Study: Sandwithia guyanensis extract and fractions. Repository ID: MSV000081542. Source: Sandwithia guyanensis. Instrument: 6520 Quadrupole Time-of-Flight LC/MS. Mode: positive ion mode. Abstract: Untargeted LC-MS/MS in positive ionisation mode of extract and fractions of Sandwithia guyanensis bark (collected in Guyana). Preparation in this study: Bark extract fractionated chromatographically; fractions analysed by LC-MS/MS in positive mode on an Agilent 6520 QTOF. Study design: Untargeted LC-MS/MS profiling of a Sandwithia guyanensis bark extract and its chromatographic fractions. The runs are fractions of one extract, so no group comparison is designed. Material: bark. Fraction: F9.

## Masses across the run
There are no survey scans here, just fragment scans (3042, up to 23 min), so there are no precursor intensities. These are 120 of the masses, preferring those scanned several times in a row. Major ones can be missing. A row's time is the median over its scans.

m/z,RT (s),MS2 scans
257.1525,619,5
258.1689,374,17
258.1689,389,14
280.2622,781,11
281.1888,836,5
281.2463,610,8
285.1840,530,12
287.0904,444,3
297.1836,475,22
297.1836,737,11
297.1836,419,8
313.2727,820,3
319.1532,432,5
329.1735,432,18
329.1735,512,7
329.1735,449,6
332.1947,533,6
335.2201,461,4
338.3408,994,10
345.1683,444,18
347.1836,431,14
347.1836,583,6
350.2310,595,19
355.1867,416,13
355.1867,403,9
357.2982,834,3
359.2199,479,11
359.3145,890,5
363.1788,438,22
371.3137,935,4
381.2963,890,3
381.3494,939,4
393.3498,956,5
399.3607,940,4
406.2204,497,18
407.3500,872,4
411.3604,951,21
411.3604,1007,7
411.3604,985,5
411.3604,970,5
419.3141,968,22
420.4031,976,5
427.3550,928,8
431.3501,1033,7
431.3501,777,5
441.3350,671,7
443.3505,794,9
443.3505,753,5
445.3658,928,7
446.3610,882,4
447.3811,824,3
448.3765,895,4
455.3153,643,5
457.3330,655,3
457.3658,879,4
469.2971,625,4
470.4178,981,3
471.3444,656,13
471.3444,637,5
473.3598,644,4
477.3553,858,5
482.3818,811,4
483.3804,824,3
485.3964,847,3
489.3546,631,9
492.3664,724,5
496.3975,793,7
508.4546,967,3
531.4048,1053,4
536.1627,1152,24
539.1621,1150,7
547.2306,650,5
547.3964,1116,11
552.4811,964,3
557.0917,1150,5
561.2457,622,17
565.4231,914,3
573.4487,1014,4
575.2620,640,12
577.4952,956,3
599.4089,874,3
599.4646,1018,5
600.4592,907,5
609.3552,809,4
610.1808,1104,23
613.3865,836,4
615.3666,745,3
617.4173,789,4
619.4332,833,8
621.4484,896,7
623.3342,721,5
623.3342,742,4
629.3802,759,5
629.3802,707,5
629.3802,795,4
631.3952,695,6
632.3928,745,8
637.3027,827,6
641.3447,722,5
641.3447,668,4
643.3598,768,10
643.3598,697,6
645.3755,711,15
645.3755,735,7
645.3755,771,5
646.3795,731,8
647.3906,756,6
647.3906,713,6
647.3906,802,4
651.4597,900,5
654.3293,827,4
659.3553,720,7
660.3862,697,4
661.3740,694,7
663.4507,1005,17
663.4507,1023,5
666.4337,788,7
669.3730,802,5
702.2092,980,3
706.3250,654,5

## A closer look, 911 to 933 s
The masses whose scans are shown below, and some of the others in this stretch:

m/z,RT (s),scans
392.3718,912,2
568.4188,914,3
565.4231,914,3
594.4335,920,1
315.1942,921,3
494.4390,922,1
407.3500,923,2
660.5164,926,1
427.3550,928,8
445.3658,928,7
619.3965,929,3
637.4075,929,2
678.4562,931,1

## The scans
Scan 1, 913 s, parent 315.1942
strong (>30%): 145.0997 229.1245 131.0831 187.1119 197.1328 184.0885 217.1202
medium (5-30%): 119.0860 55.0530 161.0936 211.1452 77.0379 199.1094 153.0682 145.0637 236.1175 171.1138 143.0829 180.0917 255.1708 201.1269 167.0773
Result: Ion formula probably C20H27O3+.

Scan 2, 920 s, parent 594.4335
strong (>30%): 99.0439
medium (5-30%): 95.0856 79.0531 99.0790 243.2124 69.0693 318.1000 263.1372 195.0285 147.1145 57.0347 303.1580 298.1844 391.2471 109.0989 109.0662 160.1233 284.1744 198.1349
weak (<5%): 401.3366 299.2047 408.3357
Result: Ion formula probably C34H60NO7+.
Assigned peaks:
  391.2471 C23H35O5+
  303.1580 C18H23O4+
  195.0285 C9H7O5+
  99.0439 C5H7O2+
  95.0856 C7H11+
  69.0693 C5H9+

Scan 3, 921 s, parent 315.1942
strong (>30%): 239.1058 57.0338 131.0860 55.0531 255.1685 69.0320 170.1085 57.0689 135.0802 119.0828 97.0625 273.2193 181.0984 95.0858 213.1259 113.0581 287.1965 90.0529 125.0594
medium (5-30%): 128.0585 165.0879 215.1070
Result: Ion formula C20H27O3+; adduct and structure open.

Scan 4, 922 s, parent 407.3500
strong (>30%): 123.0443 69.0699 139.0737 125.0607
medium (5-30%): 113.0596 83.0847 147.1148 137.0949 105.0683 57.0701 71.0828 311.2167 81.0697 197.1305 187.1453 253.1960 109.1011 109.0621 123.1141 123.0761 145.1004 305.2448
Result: Ion formula probably C26H47O3+.
Assigned peaks:
  145.1004 C11H13+
  125.0607 C7H9O2+
  123.0443 C7H7O2+
  113.0596 C6H9O2+
  109.1011 C8H13+
  83.0847 C6H11+
  81.0697 C6H9+
  69.0699 C5H9+
  57.0701 C4H9+

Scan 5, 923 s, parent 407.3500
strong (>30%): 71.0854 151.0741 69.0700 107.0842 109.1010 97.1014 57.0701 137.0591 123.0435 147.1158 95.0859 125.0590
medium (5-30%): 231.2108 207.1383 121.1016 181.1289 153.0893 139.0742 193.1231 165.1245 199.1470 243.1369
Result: Ion formula probably C26H47O3+.
Assigned peaks:
  231.2108 C17H27+
  207.1383 C13H19O2+
  193.1231 C12H17O2+
  137.0591 C8H9O2+
  125.0590 C7H9O2+
  123.0435 C7H7O2+
  121.1016 C9H13+
  109.1010 C8H13+
  97.1014 C7H13+
  95.0859 C7H11+
  71.0854 C5H11+
  69.0700 C5H9+
  57.0701 C4H9+

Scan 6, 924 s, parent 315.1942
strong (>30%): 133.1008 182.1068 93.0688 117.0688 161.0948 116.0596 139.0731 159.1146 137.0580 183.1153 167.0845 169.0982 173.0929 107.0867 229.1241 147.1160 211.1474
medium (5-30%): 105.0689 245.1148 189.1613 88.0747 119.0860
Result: Ion formula C20H27O3+; adduct and structure open.

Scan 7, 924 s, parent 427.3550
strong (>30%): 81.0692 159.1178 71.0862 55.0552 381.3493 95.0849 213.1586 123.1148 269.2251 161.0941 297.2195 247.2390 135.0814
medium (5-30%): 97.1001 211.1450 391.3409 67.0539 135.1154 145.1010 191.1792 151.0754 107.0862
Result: Ion formula C29H47O2+; adduct and structure open.

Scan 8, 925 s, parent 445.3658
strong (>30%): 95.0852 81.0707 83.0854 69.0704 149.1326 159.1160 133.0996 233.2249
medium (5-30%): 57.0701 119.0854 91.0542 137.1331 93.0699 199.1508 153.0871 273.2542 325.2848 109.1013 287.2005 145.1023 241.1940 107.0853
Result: Ion formula probably C29H49O3+.
Assigned peaks:
  287.2005 C19H27O2+
  159.1160 C12H15+
  149.1326 C11H17+
  137.1331 C10H17+
  119.0854 C9H11+
  109.1013 C8H13+
  107.0853 C8H11+
  95.0852 C7H11+
  93.0699 C7H9+
  91.0542 C7H7+
  83.0854 C6H11+
  81.0707 C6H9+
  69.0704 C5H9+
  57.0701 C4H9+
Possible structures for C29H48O3 [M+H]+ (probability):
  CC(=O)OC12CC3CCC4C(CCC5(C)C(C(C)CCCC(C)C)CCC45)C3(C)CC1O2 (0.16)
  CC(=O)OC1CCC2(C)C3CCC4(C)C(C(C)CCCC(C)C)CCC4C3CC3OC32C1 (0.07)
  19-Hydroxycholest-5-en-3-yl acetate, CC(=O)OC1CCC2(CO)C(=CCC3C2CCC2(C)C(C(C)CCCC(C)C)CCC32)C1 (0.06)
  CC(=O)OC1C2=CCC3C(CCC4(C)C(C(C)CCCC(C)C)CCC34)C2(C)CCC1O (0.04)
  CC(=O)OC1CCC2(C)C(C1)C(=O)CC1C2CCC2(C)C(C(C)CCCC(C)C)CCC12 (0.04)
  other (0.63)

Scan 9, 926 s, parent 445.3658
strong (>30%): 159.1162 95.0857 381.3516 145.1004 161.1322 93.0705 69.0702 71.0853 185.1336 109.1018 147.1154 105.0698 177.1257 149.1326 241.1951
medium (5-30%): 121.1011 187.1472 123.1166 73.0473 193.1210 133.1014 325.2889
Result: Ion C29H49O3+, likely [M+H]+ of C29H48O3; structure open.
Assigned peaks:
  381.3516 C28H45+ loss of CH2O2 + H2O
  325.2889 C24H37+
  241.1951 C18H25+
  187.1472 C14H19+
  161.1322 C12H17+
  159.1162 C12H15+
  149.1326 C11H17+
  145.1004 C11H13+
  133.1014 C10H13+
  123.1166 C9H15+
  121.1011 C9H13+
  109.1018 C8H13+
  105.0698 C8H9+
  95.0857 C7H11+
  93.0705 C7H9+
  71.0853 C5H11+
  69.0702 C5H9+

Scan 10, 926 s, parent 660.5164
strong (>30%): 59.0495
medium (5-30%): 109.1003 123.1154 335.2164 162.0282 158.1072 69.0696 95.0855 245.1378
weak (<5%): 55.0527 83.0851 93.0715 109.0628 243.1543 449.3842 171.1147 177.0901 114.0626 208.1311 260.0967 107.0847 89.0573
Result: Ion formula probably C40H70NO6+.
Assigned peaks:
  245.1378 C12H21O5+
  109.1003 C8H13+
  95.0855 C7H11+
  83.0851 C6H11+
  69.0696 C5H9+
  59.0495 C3H7O+

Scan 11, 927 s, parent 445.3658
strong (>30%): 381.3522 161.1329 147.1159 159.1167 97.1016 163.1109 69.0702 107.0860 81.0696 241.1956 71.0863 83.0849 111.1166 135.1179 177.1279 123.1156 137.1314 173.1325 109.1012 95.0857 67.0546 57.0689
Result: Ion C29H49O3+, likely [M+H]+ of C29H48O3; structure open.
Assigned peaks:
  381.3522 C28H45+ loss of CH2O2 + H2O
  241.1956 C18H25+
  177.1279 C12H17O+
  173.1325 C13H17+
  163.1109 C11H15O+
  161.1329 C12H17+
  159.1167 C12H15+
  147.1159 C11H15+
  135.1179 C10H15+
  111.1166 C8H15+
  109.1012 C8H13+
  107.0860 C8H11+
  97.1016 C7H13+
  95.0857 C7H11+
  83.0849 C6H11+
  81.0696 C6H9+
  71.0863 C5H11+
  69.0702 C5H9+
  67.0546 C5H7+
  57.0689 C4H9+

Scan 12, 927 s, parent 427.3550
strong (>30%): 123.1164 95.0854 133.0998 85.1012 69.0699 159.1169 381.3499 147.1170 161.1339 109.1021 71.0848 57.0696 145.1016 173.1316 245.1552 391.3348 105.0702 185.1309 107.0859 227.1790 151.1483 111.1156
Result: Appears at about the same time as scan 9, and the two masses fit one molecule, C29H48O3, as [M+H]+ there and [M+H-H2O]+ here. That would make the ion C29H47O2+.
Assigned peaks:
  391.3348 C29H43+ loss of 2 H2O
  227.1790 C17H23+
  173.1316 C13H17+
  159.1169 C12H15+
  151.1483 C11H19+
  147.1170 C11H15+
  145.1016 C11H13+
  123.1164 C9H15+
  109.1021 C8H13+
  107.0859 C8H11+
  105.0702 C8H9+
  95.0854 C7H11+
  85.1012 C6H13+
  71.0848 C5H11+
  69.0699 C5H9+
  57.0696 C4H9+

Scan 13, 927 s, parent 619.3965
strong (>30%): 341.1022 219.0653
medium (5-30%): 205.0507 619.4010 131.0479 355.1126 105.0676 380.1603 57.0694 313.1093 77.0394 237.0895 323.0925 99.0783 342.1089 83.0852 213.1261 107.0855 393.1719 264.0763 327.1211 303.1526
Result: Ion formula probably C39H55O6+.
Assigned peaks:
  619.4010 precursor
  341.1022 C19H17O6+
  323.0925 C19H15O5+
  219.0653 C12H11O4+
  107.0855 C8H11+
  83.0852 C6H11+
  77.0394 C6H5+
  57.0694 C4H9+

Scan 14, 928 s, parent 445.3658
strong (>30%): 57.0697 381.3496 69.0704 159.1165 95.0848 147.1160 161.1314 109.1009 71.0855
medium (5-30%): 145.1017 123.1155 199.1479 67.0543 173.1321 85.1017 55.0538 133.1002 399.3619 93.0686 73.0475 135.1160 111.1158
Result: Ion C29H49O3+, likely [M+H]+ of C29H48O3; structure open.
Assigned peaks:
  399.3619 C28H47O+ loss of CH2O2
  199.1479 C15H19+
  173.1321 C13H17+
  159.1165 C12H15+
  147.1160 C11H15+
  145.1017 C11H13+
  135.1160 C10H15+
  109.1009 C8H13+
  95.0848 C7H11+
  85.1017 C6H13+
  71.0855 C5H11+
  69.0704 C5H9+
  67.0543 C5H7+
  57.0697 C4H9+
  55.0538 C4H7+

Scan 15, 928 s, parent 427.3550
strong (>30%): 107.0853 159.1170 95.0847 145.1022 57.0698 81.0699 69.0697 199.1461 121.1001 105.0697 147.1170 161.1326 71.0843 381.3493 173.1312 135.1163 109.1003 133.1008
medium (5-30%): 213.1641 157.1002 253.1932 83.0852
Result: Appears at about the same time as scan 9, and the two masses fit one molecule, C29H48O3, as [M+H]+ there and [M+H-H2O]+ here. So this ion is probably C29H47O2+.
Assigned peaks:
  213.1641 C16H21+
  161.1326 C12H17+
  159.1170 C12H15+
  147.1170 C11H15+
  135.1163 C10H15+
  133.1008 C10H13+
  109.1003 C8H13+
  107.0853 C8H11+
  105.0697 C8H9+
  95.0847 C7H11+
  83.0852 C6H11+
  81.0699 C6H9+
  69.0697 C5H9+
  57.0698 C4H9+

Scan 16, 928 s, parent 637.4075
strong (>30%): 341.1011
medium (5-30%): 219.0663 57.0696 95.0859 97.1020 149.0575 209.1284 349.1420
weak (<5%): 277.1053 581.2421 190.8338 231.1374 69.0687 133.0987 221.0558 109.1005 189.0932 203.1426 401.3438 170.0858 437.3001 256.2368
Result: Ion formula probably C39H57O7+. This ion alone may not settle the call.
Assigned peaks:
  349.1420 C22H21O4+
  341.1011 C19H17O6+
  231.1374 C15H19O2+
  109.1005 C8H13+
  97.1020 C7H13+
  95.0859 C7H11+
  57.0696 C4H9+

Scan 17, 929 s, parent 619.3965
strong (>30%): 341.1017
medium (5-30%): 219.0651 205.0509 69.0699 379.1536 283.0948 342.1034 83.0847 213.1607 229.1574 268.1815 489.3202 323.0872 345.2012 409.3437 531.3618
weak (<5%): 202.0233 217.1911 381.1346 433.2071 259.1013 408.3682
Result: Ion formula probably C39H55O6+.
Assigned peaks:
  489.3202 C29H45O6+
  381.1346 C22H21O6+
  379.1536 C23H23O5+
  341.1017 C19H17O6+
  219.0651 C12H11O4+
  83.0847 C6H11+
  69.0699 C5H9+

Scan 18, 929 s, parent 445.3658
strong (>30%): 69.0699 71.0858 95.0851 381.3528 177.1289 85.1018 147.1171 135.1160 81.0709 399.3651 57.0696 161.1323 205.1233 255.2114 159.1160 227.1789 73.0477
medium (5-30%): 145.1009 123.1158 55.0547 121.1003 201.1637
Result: Ion C29H49O3+, likely [M+H]+ of C29H48O3; structure open.
Assigned peaks:
  381.3528 C28H45+ loss of CH2O2 + H2O
  255.2114 C19H27+
  227.1789 C17H23+
  205.1233 C13H17O2+
  201.1637 C15H21+
  161.1323 C12H17+
  159.1160 C12H15+
  147.1171 C11H15+
  145.1009 C11H13+
  135.1160 C10H15+
  121.1003 C9H13+
  95.0851 C7H11+
  85.1018 C6H13+
  81.0709 C6H9+
  71.0858 C5H11+
  69.0699 C5H9+
  57.0696 C4H9+
  55.0547 C4H7+

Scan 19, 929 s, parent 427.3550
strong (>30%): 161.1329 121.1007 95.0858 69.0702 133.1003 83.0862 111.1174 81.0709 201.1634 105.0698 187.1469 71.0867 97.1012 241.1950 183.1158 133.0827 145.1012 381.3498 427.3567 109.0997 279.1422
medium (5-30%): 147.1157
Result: Appears at about the same time as scan 9, and together they fit one molecule, C29H48O3, as [M+H]+ there and [M+H-H2O]+ here. So this ion is probably C29H47O2+.
Assigned peaks:
  427.3567 precursor
  241.1950 C18H25+
  201.1634 C15H21+
  161.1329 C12H17+
  145.1012 C11H13+
  133.1003 C10H13+
  121.1007 C9H13+
  111.1174 C8H15+
  105.0698 C8H9+
  97.1012 C7H13+
  95.0858 C7H11+
  83.0862 C6H11+
  81.0709 C6H9+
  69.0702 C5H9+

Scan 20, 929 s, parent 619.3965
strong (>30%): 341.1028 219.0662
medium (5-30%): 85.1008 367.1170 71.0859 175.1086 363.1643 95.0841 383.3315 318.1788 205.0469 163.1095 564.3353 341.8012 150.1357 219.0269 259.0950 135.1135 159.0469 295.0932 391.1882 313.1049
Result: Ion formula probably C39H55O6+. This scan alone may not settle the call.
Assigned peaks:
  383.3315 C27H43O+
  367.1170 C21H19O6+
  341.1028 C19H17O6+
  219.0662 C12H11O4+
  85.1008 C6H13+
  71.0859 C5H11+

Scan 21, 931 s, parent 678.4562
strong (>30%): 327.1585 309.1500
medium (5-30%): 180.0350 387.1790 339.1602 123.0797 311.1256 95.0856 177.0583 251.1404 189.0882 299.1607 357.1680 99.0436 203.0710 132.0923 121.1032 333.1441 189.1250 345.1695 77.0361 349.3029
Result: Fragments with one fitting formula: 95.0856 C7H11+.

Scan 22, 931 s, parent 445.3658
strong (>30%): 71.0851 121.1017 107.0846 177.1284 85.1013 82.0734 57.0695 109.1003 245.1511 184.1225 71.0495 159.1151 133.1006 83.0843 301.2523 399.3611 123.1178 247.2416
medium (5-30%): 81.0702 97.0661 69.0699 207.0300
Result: Ion formula C29H49O3+; adduct and structure open.
Assigned peaks:
  399.3611 C28H47O+ loss of CH2O2
  301.2523 C21H33O+
  247.2416 C18H31+
  177.1284 C12H17O+
  133.1006 C10H13+
  123.1178 C9H15+
  121.1017 C9H13+
  109.1003 C8H13+
  107.0846 C8H11+
  85.1013 C6H13+
  81.0702 C6H9+
  71.0851 C5H11+
  71.0495 C4H7O+
  69.0699 C5H9+
  57.0695 C4H9+
Possible structures for C29H48O3 [M+H]+ (probability):
  CC(=O)OC1CCC2(C)C3CCC4(C)C(C(C)CCCC(C)C)CCC4C3CC3OC32C1 (0.37)
  23-methylergosta-7, 22-diene-3beta, 5alpha, 6beta-triol, CC(=CC(C)C1CCC2C3=CC(O)C4(O)CC(O)CCC4(C)C3CCC21C)C(C)C(C)C (0.05)
  CC(=O)OC1C2=CCC3C(CCC4(C)C(C(C)CCCC(C)C)CCC34)C2(C)CCC1O (0.03)
  other (0.55)

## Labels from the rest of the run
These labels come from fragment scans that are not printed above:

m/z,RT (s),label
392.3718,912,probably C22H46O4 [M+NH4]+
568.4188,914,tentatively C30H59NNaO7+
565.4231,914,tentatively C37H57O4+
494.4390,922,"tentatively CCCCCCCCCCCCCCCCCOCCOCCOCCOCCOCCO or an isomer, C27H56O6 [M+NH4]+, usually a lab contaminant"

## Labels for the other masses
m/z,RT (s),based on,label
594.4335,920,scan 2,tentatively C34H60NO7+
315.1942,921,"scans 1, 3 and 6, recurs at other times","tentatively C20H27O3+ (perhaps background, or a peak's tail)"
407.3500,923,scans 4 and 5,tentatively C26H47O3+
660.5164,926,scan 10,tentatively C40H70NO6+
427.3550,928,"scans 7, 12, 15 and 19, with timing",probably [M+H-H2O]+ of the molecule that gives 445.3658 (C29H48O3)
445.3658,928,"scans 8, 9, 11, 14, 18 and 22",probably C29H48O3 [M+H]+
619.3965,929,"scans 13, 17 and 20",tentatively C39H55O6+
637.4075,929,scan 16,tentatively C39H57O7+
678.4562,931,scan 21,unassigned

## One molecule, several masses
- At 928 s, 2 masses probably come from one molecule, C29H48O3: 445.3658 [M+H]+ and 427.3550 [M+H-H2O]+.